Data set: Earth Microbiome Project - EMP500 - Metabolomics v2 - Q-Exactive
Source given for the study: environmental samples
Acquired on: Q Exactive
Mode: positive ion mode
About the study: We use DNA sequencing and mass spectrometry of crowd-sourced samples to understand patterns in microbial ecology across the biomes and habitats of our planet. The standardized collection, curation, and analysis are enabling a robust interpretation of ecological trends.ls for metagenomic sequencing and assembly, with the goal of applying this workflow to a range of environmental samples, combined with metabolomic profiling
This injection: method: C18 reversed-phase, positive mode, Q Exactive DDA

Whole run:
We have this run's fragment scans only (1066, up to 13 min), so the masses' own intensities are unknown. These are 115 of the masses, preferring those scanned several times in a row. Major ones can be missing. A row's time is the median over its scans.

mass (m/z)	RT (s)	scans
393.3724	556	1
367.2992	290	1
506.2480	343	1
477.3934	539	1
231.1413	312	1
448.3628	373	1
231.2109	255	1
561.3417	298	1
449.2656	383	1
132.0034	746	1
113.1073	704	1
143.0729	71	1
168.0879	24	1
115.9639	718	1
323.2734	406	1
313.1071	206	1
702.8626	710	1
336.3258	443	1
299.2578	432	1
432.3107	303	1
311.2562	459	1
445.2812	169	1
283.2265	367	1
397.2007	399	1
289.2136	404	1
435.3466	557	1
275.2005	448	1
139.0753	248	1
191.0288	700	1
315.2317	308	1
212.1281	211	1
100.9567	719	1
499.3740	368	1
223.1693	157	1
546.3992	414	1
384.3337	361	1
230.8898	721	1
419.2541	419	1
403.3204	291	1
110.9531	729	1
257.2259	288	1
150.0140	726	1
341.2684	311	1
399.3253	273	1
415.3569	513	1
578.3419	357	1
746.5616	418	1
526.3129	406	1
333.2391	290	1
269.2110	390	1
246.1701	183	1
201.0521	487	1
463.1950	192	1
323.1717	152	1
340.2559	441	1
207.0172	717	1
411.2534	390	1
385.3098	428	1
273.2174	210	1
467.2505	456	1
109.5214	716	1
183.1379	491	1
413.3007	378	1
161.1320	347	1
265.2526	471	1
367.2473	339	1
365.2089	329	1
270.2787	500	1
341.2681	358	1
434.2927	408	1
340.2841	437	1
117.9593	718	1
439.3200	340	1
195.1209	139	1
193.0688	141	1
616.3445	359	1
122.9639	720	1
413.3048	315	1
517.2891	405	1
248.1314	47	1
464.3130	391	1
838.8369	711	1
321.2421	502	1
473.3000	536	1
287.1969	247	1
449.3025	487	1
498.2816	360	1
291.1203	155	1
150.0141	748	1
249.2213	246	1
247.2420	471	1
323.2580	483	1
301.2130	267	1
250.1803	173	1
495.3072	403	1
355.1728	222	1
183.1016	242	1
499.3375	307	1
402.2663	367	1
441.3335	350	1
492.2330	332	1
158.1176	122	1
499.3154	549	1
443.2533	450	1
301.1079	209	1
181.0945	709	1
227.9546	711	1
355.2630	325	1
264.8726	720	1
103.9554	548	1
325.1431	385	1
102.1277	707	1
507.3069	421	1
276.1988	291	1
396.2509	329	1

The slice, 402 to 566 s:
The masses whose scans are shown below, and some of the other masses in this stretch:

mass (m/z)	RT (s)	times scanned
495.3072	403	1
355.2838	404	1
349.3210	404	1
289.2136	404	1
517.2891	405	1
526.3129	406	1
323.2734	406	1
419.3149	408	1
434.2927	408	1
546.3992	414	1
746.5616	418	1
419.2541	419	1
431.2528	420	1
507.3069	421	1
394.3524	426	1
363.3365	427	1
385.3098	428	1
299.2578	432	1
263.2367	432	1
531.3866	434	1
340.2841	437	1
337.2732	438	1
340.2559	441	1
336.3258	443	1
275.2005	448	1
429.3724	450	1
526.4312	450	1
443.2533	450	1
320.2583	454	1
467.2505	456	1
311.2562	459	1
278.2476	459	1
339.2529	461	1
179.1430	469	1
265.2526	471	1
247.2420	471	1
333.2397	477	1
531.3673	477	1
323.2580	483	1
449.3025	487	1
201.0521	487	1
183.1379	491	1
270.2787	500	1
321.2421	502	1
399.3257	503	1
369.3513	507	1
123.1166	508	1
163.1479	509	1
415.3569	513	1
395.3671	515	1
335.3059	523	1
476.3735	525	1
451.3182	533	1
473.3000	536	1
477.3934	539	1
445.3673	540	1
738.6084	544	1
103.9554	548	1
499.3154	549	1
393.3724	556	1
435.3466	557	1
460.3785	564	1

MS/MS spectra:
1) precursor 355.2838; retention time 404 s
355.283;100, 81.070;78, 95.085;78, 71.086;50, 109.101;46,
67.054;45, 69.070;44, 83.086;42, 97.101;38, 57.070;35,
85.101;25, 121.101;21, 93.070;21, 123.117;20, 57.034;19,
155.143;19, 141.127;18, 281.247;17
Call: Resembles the [M+H-H2O]+ spectrum of MG 16:1 (m/z 311.2581); the precursor differs by +C2H4O. Ion formula C21H39O4+. The scaffold is a hypothesis.
Fragment ions:
m/z 355.283 C21H39O4+ precursor
m/z 281.247 C18H33O2+ loss of C3H6O2
m/z 155.143 C10H19O+
m/z 141.127 C9H17O+
m/z 123.117 C9H15+
m/z 121.101 C9H13+
m/z 109.101 C8H13+
m/z 97.101 C7H13+
m/z 95.085 C7H11+
m/z 93.070 C7H9+
m/z 85.101 C6H13+
m/z 83.086 C6H11+
m/z 81.070 C6H9+
m/z 71.086 C5H11+
m/z 69.070 C5H9+
m/z 67.054 C5H7+
m/z 57.070 C4H9+
m/z 57.034 C3H5O+

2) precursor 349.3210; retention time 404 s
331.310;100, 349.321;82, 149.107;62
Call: Ion C22H41N2O+, likely [M+H]+ of C22H40N2O; structure open.
Fragment ions:
m/z 349.321 C22H41N2O+ precursor
m/z 331.310 C22H39N2+ loss of H2O
m/z 149.107 C9H13N2+

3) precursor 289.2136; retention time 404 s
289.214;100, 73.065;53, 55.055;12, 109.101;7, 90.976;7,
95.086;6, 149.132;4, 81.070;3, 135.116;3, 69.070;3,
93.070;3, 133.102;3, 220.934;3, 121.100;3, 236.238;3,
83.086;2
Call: Ion formula C17H30NaO2+; adduct and structure open. This ion alone may not settle the call.
Fragment ions:
m/z 289.214 C17H30NaO2+ precursor
m/z 149.132 C11H17+ loss of C6H13NaO2
m/z 135.116 C10H15+ loss of C7H15NaO2
m/z 133.102 C10H13+
m/z 121.100 C9H13+ loss of C8H17NaO2
m/z 109.101 C8H13+ loss of C9H17NaO2
m/z 95.086 C7H11+ loss of C10H19NaO2
m/z 93.070 C7H9+ loss of C10H21NaO2
m/z 83.086 C6H11+
m/z 81.070 C6H9+
m/z 73.065 C4H9O+
m/z 69.070 C5H9+
m/z 55.055 C4H7+

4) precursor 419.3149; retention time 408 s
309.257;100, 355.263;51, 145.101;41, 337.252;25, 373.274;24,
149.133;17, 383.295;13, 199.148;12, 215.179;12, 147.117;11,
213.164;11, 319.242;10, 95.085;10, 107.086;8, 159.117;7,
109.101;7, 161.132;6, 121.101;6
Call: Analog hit: a known compound | CC(CCC(=O)OCCCO)C1CCC2C3CCC4CC(O)CCC4(C)C3CC(=O)C12C | [M+H]+ | delta -30.0106 | -CH2O. Likely C26H42O4, observed as [M+H]+.
Fragment ions:
m/z 383.295 C26H39O2+ loss of 2 H2O
m/z 373.274 C24H37O3+ loss of C2H6O
m/z 355.263 C24H35O2+
m/z 337.252 C24H33O+
m/z 319.242 C24H31+
m/z 309.257 C23H33+
m/z 215.179 C16H23+
m/z 213.164 C16H21+
m/z 199.148 C15H19+
m/z 161.132 C12H17+
m/z 159.117 C12H15+
m/z 149.133 C11H17+
m/z 147.117 C11H15+
m/z 145.101 C11H13+
m/z 121.101 C9H13+
m/z 109.101 C8H13+
m/z 107.086 C8H11+
m/z 95.085 C7H11+

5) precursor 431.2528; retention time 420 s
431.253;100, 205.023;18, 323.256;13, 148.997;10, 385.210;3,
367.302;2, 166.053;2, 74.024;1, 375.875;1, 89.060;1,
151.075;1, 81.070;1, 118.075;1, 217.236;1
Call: Ion C20H41NaO6P+, likely [M+Na]+ of C20H41O6P; structure open.
Fragment ions:
m/z 431.253 C20H41NaO6P+ precursor
m/z 385.210 C18H35NaO5P+ loss of C2H6O
m/z 323.256 C18H36NaO3+ loss of C2H5O3P
m/z 205.023 C5H11NaO5P+
m/z 151.075 C9H11O2+
m/z 148.997 C2H7NaO4P+
m/z 89.060 C4H9O2+
m/z 81.070 C6H9+

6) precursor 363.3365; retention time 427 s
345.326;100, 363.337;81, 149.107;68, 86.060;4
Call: Ion C23H43N2O+, likely [M+H]+ of C23H42N2O; structure open.
Fragment ions:
m/z 363.337 C23H43N2O+ precursor
m/z 345.326 C23H41N2+ loss of H2O
m/z 149.107 C9H13N2+

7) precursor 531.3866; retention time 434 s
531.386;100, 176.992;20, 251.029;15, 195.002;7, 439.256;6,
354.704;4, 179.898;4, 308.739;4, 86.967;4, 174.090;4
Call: Ion formula C27H56NaO8+; adduct and structure open. This ion alone may not settle the call.

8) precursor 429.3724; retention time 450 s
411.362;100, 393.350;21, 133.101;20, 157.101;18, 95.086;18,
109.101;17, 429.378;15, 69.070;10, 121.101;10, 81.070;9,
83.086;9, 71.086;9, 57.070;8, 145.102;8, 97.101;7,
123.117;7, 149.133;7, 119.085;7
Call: Ion C29H49O2+, likely [M+H]+ of C29H48O2; structure open. Likely class: Steroids and steroid derivatives.
Ranked candidates for C29H48O2 [M+H]+:
6alpha-hydroxystigmast-4-en-3-one, CCC(CCC(C)C1CCC2C3CC(O)C4=CC(=O)CCC4(C)C3CCC12C)C(C)C 9%
CCC(CCC(C)C1CCC2C3C(=O)C=C4CC(O)CCC4(C)C3CCC12C)C(C)C 8%
not listed 83%
Fragment ions:
m/z 411.362 C29H47O+ loss of H2O
m/z 393.350 C29H45+ loss of 2 H2O
m/z 157.101 C12H13+
m/z 149.133 C11H17+
m/z 145.102 C11H13+
m/z 133.101 C10H13+
m/z 123.117 C9H15+
m/z 121.101 C9H13+
m/z 119.085 C9H11+
m/z 109.101 C8H13+
m/z 97.101 C7H13+
m/z 95.086 C7H11+
m/z 83.086 C6H11+
m/z 81.070 C6H9+
m/z 71.086 C5H11+
m/z 69.070 C5H9+
m/z 57.070 C4H9+

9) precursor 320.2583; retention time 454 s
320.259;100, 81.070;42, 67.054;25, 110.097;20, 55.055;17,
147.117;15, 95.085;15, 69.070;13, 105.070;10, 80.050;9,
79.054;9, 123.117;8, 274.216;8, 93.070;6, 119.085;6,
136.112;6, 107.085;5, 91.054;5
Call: Ion formula C20H34NO2+; adduct and structure open.
Fragment ions:
m/z 320.259 C20H34NO2+ precursor
m/z 274.216 C18H28NO+ loss of C2H6O
m/z 147.117 C11H15+ loss of C9H19NO2
m/z 136.112 C9H14N+ loss of C11H20O2
m/z 123.117 C9H15+ loss of C11H19NO2
m/z 119.085 C9H11+
m/z 110.097 C7H12N+
m/z 107.085 C8H11+
m/z 105.070 C8H9+
m/z 95.085 C7H11+
m/z 93.070 C7H9+
m/z 91.054 C7H7+
m/z 81.070 C6H9+
m/z 80.050 C5H6N+
m/z 79.054 C6H7+
m/z 69.070 C5H9+
m/z 67.054 C5H7+
m/z 55.055 C4H7+

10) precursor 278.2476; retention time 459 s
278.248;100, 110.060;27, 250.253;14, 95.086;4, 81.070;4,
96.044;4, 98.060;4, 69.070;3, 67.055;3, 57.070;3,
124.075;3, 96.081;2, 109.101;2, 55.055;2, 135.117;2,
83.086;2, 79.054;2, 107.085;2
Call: Ion formula C18H32NO+; adduct and structure open.
Fragment ions:
m/z 278.248 C18H32NO+ precursor
m/z 250.253 C17H32N+ loss of CO
m/z 135.117 C10H15+ loss of C8H17NO
m/z 124.075 C7H10NO+ loss of C11H22
m/z 110.060 C6H8NO+ loss of C12H24
m/z 109.101 C8H13+ loss of C10H19NO
m/z 107.085 C8H11+ loss of C10H21NO
m/z 98.060 C5H8NO+ loss of C13H24
m/z 96.081 C6H10N+ loss of C12H22O
m/z 96.044 C5H6NO+ loss of C13H26
m/z 95.086 C7H11+ loss of C11H21NO
m/z 83.086 C6H11+ loss of C12H21NO
m/z 81.070 C6H9+ loss of C12H23NO
m/z 79.054 C6H7+ loss of C12H25NO
m/z 69.070 C5H9+
m/z 67.055 C5H7+
m/z 57.070 C4H9+
m/z 55.055 C4H7+

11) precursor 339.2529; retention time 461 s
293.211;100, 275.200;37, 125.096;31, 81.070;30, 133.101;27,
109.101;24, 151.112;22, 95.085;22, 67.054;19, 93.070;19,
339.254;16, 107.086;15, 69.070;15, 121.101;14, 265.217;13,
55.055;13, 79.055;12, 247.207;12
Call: Ion C20H35O4+, likely [M+H]+ of C20H34O4; structure open.
Fragment ions:
m/z 339.254 C20H35O4+ precursor
m/z 293.211 C18H29O3+ loss of C2H6O
m/z 275.200 C18H27O2+
m/z 265.217 C17H29O2+ loss of C3H6O2
m/z 151.112 C10H15O+ loss of C10H20O3
m/z 133.101 C10H13+
m/z 125.096 C8H13O+
m/z 121.101 C9H13+
m/z 109.101 C8H13+
m/z 107.086 C8H11+
m/z 95.085 C7H11+
m/z 93.070 C7H9+
m/z 81.070 C6H9+
m/z 79.055 C6H7+
m/z 69.070 C5H9+
m/z 67.054 C5H7+
m/z 55.055 C4H7+

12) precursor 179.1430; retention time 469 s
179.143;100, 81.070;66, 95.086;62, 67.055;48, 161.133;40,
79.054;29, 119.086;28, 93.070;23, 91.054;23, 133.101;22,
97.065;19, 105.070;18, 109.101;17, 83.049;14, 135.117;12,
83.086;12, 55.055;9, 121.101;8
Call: Ion formula C12H19O+; adduct and structure open.
Fragment ions:
m/z 179.143 C12H19O+ precursor
m/z 161.133 C12H17+ loss of H2O
m/z 135.117 C10H15+ loss of C2H4O
m/z 133.101 C10H13+ loss of C2H6O
m/z 121.101 C9H13+ loss of C3H6O
m/z 119.086 C9H11+ loss of C3H8O
m/z 109.101 C8H13+ loss of C4H6O
m/z 105.070 C8H9+ loss of C4H10O
m/z 97.065 C6H9O+ loss of C6H10
m/z 95.086 C7H11+ loss of C5H8O
m/z 93.070 C7H9+ loss of C5H10O
m/z 91.054 C7H7+ loss of C5H12O
m/z 83.086 C6H11+ loss of C6H8O
m/z 83.049 C5H7O+ loss of C7H12
m/z 81.070 C6H9+ loss of C6H10O
m/z 79.054 C6H7+ loss of C6H12O
m/z 67.055 C5H7+ loss of C7H12O
m/z 55.055 C4H7+ loss of C8H12O

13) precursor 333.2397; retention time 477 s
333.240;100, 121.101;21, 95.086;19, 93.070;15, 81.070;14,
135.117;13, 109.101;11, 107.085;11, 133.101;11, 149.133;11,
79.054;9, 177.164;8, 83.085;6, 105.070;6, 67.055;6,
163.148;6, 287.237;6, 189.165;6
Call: Ion formula C19H34NaO3+; adduct and structure open. This ion alone may not settle the call.
Fragment ions:
m/z 333.240 C19H34NaO3+ precursor
m/z 189.165 C14H21+
m/z 177.164 C13H21+ loss of C6H13NaO3
m/z 163.148 C12H19+ loss of C7H15NaO3
m/z 149.133 C11H17+ loss of C8H17NaO3
m/z 135.117 C10H15+ loss of C9H19NaO3
m/z 133.101 C10H13+
m/z 121.101 C9H13+
m/z 109.101 C8H13+
m/z 107.085 C8H11+
m/z 105.070 C8H9+
m/z 95.086 C7H11+
m/z 93.070 C7H9+
m/z 83.085 C6H11+
m/z 81.070 C6H9+
m/z 79.054 C6H7+
m/z 67.055 C5H7+

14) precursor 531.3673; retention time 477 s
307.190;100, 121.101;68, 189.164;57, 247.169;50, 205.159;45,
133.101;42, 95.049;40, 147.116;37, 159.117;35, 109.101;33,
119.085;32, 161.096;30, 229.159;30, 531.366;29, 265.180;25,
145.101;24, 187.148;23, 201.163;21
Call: Ion formula C32H51O6+; adduct and structure open.
Fragment ions:
m/z 531.366 C32H51O6+ precursor
m/z 307.190 C18H27O4+
m/z 265.180 C16H25O3+
m/z 247.169 C16H23O2+
m/z 229.159 C16H21O+
m/z 205.159 C14H21O+
m/z 201.163 C15H21+
m/z 189.164 C14H21+
m/z 187.148 C14H19+
m/z 161.096 C11H13O+
m/z 159.117 C12H15+
m/z 147.116 C11H15+
m/z 145.101 C11H13+
m/z 133.101 C10H13+
m/z 121.101 C9H13+
m/z 119.085 C9H11+
m/z 109.101 C8H13+
m/z 95.049 C6H7O+

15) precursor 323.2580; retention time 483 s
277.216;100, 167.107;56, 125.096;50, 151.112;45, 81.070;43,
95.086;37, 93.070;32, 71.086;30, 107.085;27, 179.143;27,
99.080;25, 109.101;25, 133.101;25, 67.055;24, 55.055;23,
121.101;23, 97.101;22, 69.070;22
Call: Level 3: related to FA 18:3;O, with +C2H4 (+28.0313 Da). Formula C20H34O3, [M+H]+. The scaffold is a hypothesis.
Fragment ions:
m/z 277.216 C18H29O2+ loss of C2H6O
m/z 179.143 C12H19O+ loss of C8H16O2
m/z 151.112 C10H15O+ loss of C10H20O2
m/z 133.101 C10H13+ loss of C10H22O3
m/z 125.096 C8H13O+ loss of C12H22O2
m/z 121.101 C9H13+
m/z 109.101 C8H13+
m/z 107.085 C8H11+
m/z 99.080 C6H11O+
m/z 97.101 C7H13+
m/z 95.086 C7H11+
m/z 93.070 C7H9+
m/z 81.070 C6H9+
m/z 71.086 C5H11+
m/z 69.070 C5H9+
m/z 67.055 C5H7+
m/z 55.055 C4H7+

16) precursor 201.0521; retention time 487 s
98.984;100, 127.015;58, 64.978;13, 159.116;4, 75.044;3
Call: Ion C5H14O6P+, likely [M+H]+ of C5H13O6P; structure open.
Ranked candidates for C5H13O6P [M+H]+:
2,3-dihydroxypropyl ethyl hydrogen phosphate, CCOP(=O)(O)OCC(O)CO 39%
1,3-dihydroxypropan-2-yl ethyl hydrogen phosphate, CCOP(=O)(O)OC(CO)CO 19%
not listed 42%
Fragment ions:
m/z 127.015 C2H8O4P+ loss of C3H6O2
m/z 98.984 H4O4P+ loss of C5H10O2

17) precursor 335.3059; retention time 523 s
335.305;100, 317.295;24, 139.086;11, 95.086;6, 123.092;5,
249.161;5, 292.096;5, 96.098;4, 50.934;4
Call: Ion formula probably C21H39N2O+.
Fragment ions:
m/z 335.305 C21H39N2O+ precursor
m/z 317.295 C21H37N2+ loss of H2O
m/z 139.086 C7H11N2O+ loss of C14H28
m/z 123.092 C7H11N2+
m/z 95.086 C7H11+

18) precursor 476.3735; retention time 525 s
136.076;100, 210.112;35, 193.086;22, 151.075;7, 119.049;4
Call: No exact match. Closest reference: a known compound, CCCCCCCCCCCCCCCCCC(=O)NC(Cc1ccc(O)cc1)C(=O)O ([M+H]+ 448.3421), shifted by +28.0313 (+C2H4). So [M+H]+ of C29H49NO4. Most simply C2H4 more (chain two carbons longer, or two methyls), position undetermined.
Fragment ions:
m/z 210.112 C11H16NO3+
m/z 193.086 C11H13O3+
m/z 151.075 C9H11O2+
m/z 136.076 C8H10NO+
m/z 119.049 C8H7O+

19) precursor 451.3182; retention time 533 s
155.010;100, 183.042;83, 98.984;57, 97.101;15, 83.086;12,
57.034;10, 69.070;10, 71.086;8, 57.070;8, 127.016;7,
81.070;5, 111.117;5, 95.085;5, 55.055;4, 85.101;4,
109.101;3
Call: Likely the lipid LPA O-20:1 (C23H47O6P, [M+H]+).
Fragment ions:
m/z 183.042 C5H12O5P+
m/z 155.010 C3H8O5P+
m/z 127.016 C2H8O4P+
m/z 111.117 C8H15+
m/z 98.984 H4O4P+
m/z 97.101 C7H13+
m/z 95.085 C7H11+
m/z 83.086 C6H11+
m/z 81.070 C6H9+
m/z 71.086 C5H11+
m/z 69.070 C5H9+
m/z 57.070 C4H9+
m/z 57.034 C3H5O+
m/z 55.055 C4H7+

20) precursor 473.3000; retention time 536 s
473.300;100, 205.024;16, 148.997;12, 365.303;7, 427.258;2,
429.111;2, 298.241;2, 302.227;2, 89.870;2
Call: Elutes with scan 19, and together they fit one molecule, C23H47O6P, as [M+H]+ there and [M+Na]+ here. That would make the ion C23H47NaO6P+.
Fragment ions:
m/z 473.300 C23H47NaO6P+ precursor
m/z 427.258 C21H41NaO5P+ loss of C2H6O
m/z 365.303 C21H42NaO3+ loss of C2H5O3P
m/z 205.024 C5H11NaO5P+
m/z 148.997 C2H7NaO4P+

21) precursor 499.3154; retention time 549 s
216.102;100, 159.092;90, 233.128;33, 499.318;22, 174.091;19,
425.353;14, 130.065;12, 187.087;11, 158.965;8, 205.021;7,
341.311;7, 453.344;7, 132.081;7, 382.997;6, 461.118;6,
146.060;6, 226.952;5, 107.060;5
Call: Low-mass fragments fit 159.092 C10H11N2+, 132.081 C9H10N+, 130.065 C9H8N+.

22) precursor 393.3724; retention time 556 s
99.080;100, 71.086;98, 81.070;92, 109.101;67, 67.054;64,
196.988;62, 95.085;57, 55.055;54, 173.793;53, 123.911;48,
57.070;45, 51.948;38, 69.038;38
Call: Ion formula C26H49O2+; adduct and structure open.
Fragment ions:
m/z 109.101 C8H13+
m/z 99.080 C6H11O+
m/z 95.085 C7H11+
m/z 81.070 C6H9+
m/z 71.086 C5H11+
m/z 67.054 C5H7+
m/z 57.070 C4H9+
m/z 55.055 C4H7+

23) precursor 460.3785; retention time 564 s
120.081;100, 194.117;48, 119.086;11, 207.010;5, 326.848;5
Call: [M+H]+ of C29H49NO3; a weak lead is Phe-C20:0, CCCCCCCCCCCCCCCCCCCC(=O)NC(Cc1ccccc1)C(=O)O or something close to it.
Ranked candidates for C29H49NO3 [M+H]+:
Phe-C20:0, CCCCCCCCCCCCCCCCCCCC(=O)NC(Cc1ccccc1)C(=O)O 24%
ethyl (2S)-2-(octadecanoylamino)-3-phenylpropanoate, CCCCCCCCCCCCCCCCCC(=O)NC(Cc1ccccc1)C(=O)OCC 18%
CCOC(=O)C(Cc1ccccc1)NC(=O)C(CCC(C)CC(C)(C)C)C(C)CC(C)(C)C 5%
not listed 53%
Fragment ions:
m/z 194.117 C11H16NO2+
m/z 120.081 C8H10N+
m/z 119.086 C9H11+

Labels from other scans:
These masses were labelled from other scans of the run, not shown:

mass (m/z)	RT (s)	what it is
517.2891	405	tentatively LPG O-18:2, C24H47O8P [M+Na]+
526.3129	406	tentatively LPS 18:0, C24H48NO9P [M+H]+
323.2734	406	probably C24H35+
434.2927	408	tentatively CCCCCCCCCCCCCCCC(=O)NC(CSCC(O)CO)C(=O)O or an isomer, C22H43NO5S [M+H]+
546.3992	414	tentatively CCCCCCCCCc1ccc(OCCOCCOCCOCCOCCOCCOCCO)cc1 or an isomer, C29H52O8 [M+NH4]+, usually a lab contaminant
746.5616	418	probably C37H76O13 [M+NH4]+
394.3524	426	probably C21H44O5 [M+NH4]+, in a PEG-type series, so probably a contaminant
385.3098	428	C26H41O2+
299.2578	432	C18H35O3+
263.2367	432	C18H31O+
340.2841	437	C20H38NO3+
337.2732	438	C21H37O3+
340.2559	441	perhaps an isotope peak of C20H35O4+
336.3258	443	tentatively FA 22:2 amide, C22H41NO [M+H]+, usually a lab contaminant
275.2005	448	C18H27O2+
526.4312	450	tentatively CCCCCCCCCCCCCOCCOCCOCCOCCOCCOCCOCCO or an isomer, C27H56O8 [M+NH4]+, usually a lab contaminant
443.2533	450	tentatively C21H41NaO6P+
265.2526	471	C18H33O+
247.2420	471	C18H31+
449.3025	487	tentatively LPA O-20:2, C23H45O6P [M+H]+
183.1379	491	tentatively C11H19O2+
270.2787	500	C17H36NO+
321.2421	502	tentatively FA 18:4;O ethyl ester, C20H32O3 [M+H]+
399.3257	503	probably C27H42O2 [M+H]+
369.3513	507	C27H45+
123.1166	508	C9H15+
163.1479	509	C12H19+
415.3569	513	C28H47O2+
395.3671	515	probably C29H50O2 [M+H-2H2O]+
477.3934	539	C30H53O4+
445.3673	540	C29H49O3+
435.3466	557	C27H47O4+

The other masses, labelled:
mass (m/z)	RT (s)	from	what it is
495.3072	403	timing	probably [M+H]+ of the molecule that gives 517.2891 (tentatively LPG O-18:2)
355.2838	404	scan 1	C21H39O4+
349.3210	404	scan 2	probably C22H40N2O [M+H]+
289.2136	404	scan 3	probably C17H30NaO2+
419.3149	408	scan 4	probably C26H42O4 [M+H]+
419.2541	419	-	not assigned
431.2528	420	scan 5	probably C20H41O6P [M+Na]+
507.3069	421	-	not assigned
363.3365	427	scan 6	probably C23H42N2O [M+H]+
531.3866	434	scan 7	probably C27H56NaO8+
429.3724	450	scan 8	probably C29H48O2 [M+H]+
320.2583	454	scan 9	C20H34NO2+
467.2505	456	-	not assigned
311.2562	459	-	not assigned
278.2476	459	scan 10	C18H32NO+
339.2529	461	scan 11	probably C20H34O4 [M+H]+
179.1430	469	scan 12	C12H19O+
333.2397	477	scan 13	probably C19H34NaO3+
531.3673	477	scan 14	C32H51O6+
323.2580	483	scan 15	probably C20H34O3 [M+H]+
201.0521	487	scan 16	probably C5H13O6P [M+H]+
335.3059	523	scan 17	tentatively C21H39N2O+
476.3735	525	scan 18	probably C29H49NO4 [M+H]+
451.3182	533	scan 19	likely LPA O-20:1, C23H47O6P [M+H]+
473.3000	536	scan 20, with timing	probably [M+Na]+ of the molecule that gives 451.3182 (likely LPA O-20:1)
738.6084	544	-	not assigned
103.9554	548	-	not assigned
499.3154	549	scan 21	not assigned
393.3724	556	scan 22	C26H49O2+
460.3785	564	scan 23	tentatively Phe-C20:0 or an isomer, C29H49NO3 [M+H]+

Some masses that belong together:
- At 405 s, 2 masses probably come from one molecule, tentatively LPG O-18:2 (C24H47O8P): 517.2891 [M+Na]+ and 495.3072 [M+H]+.
- At 533 s, 2 masses probably come from one molecule, likely LPA O-20:1 (C23H47O6P): 451.3182 [M+H]+ and 473.3000 [M+Na]+.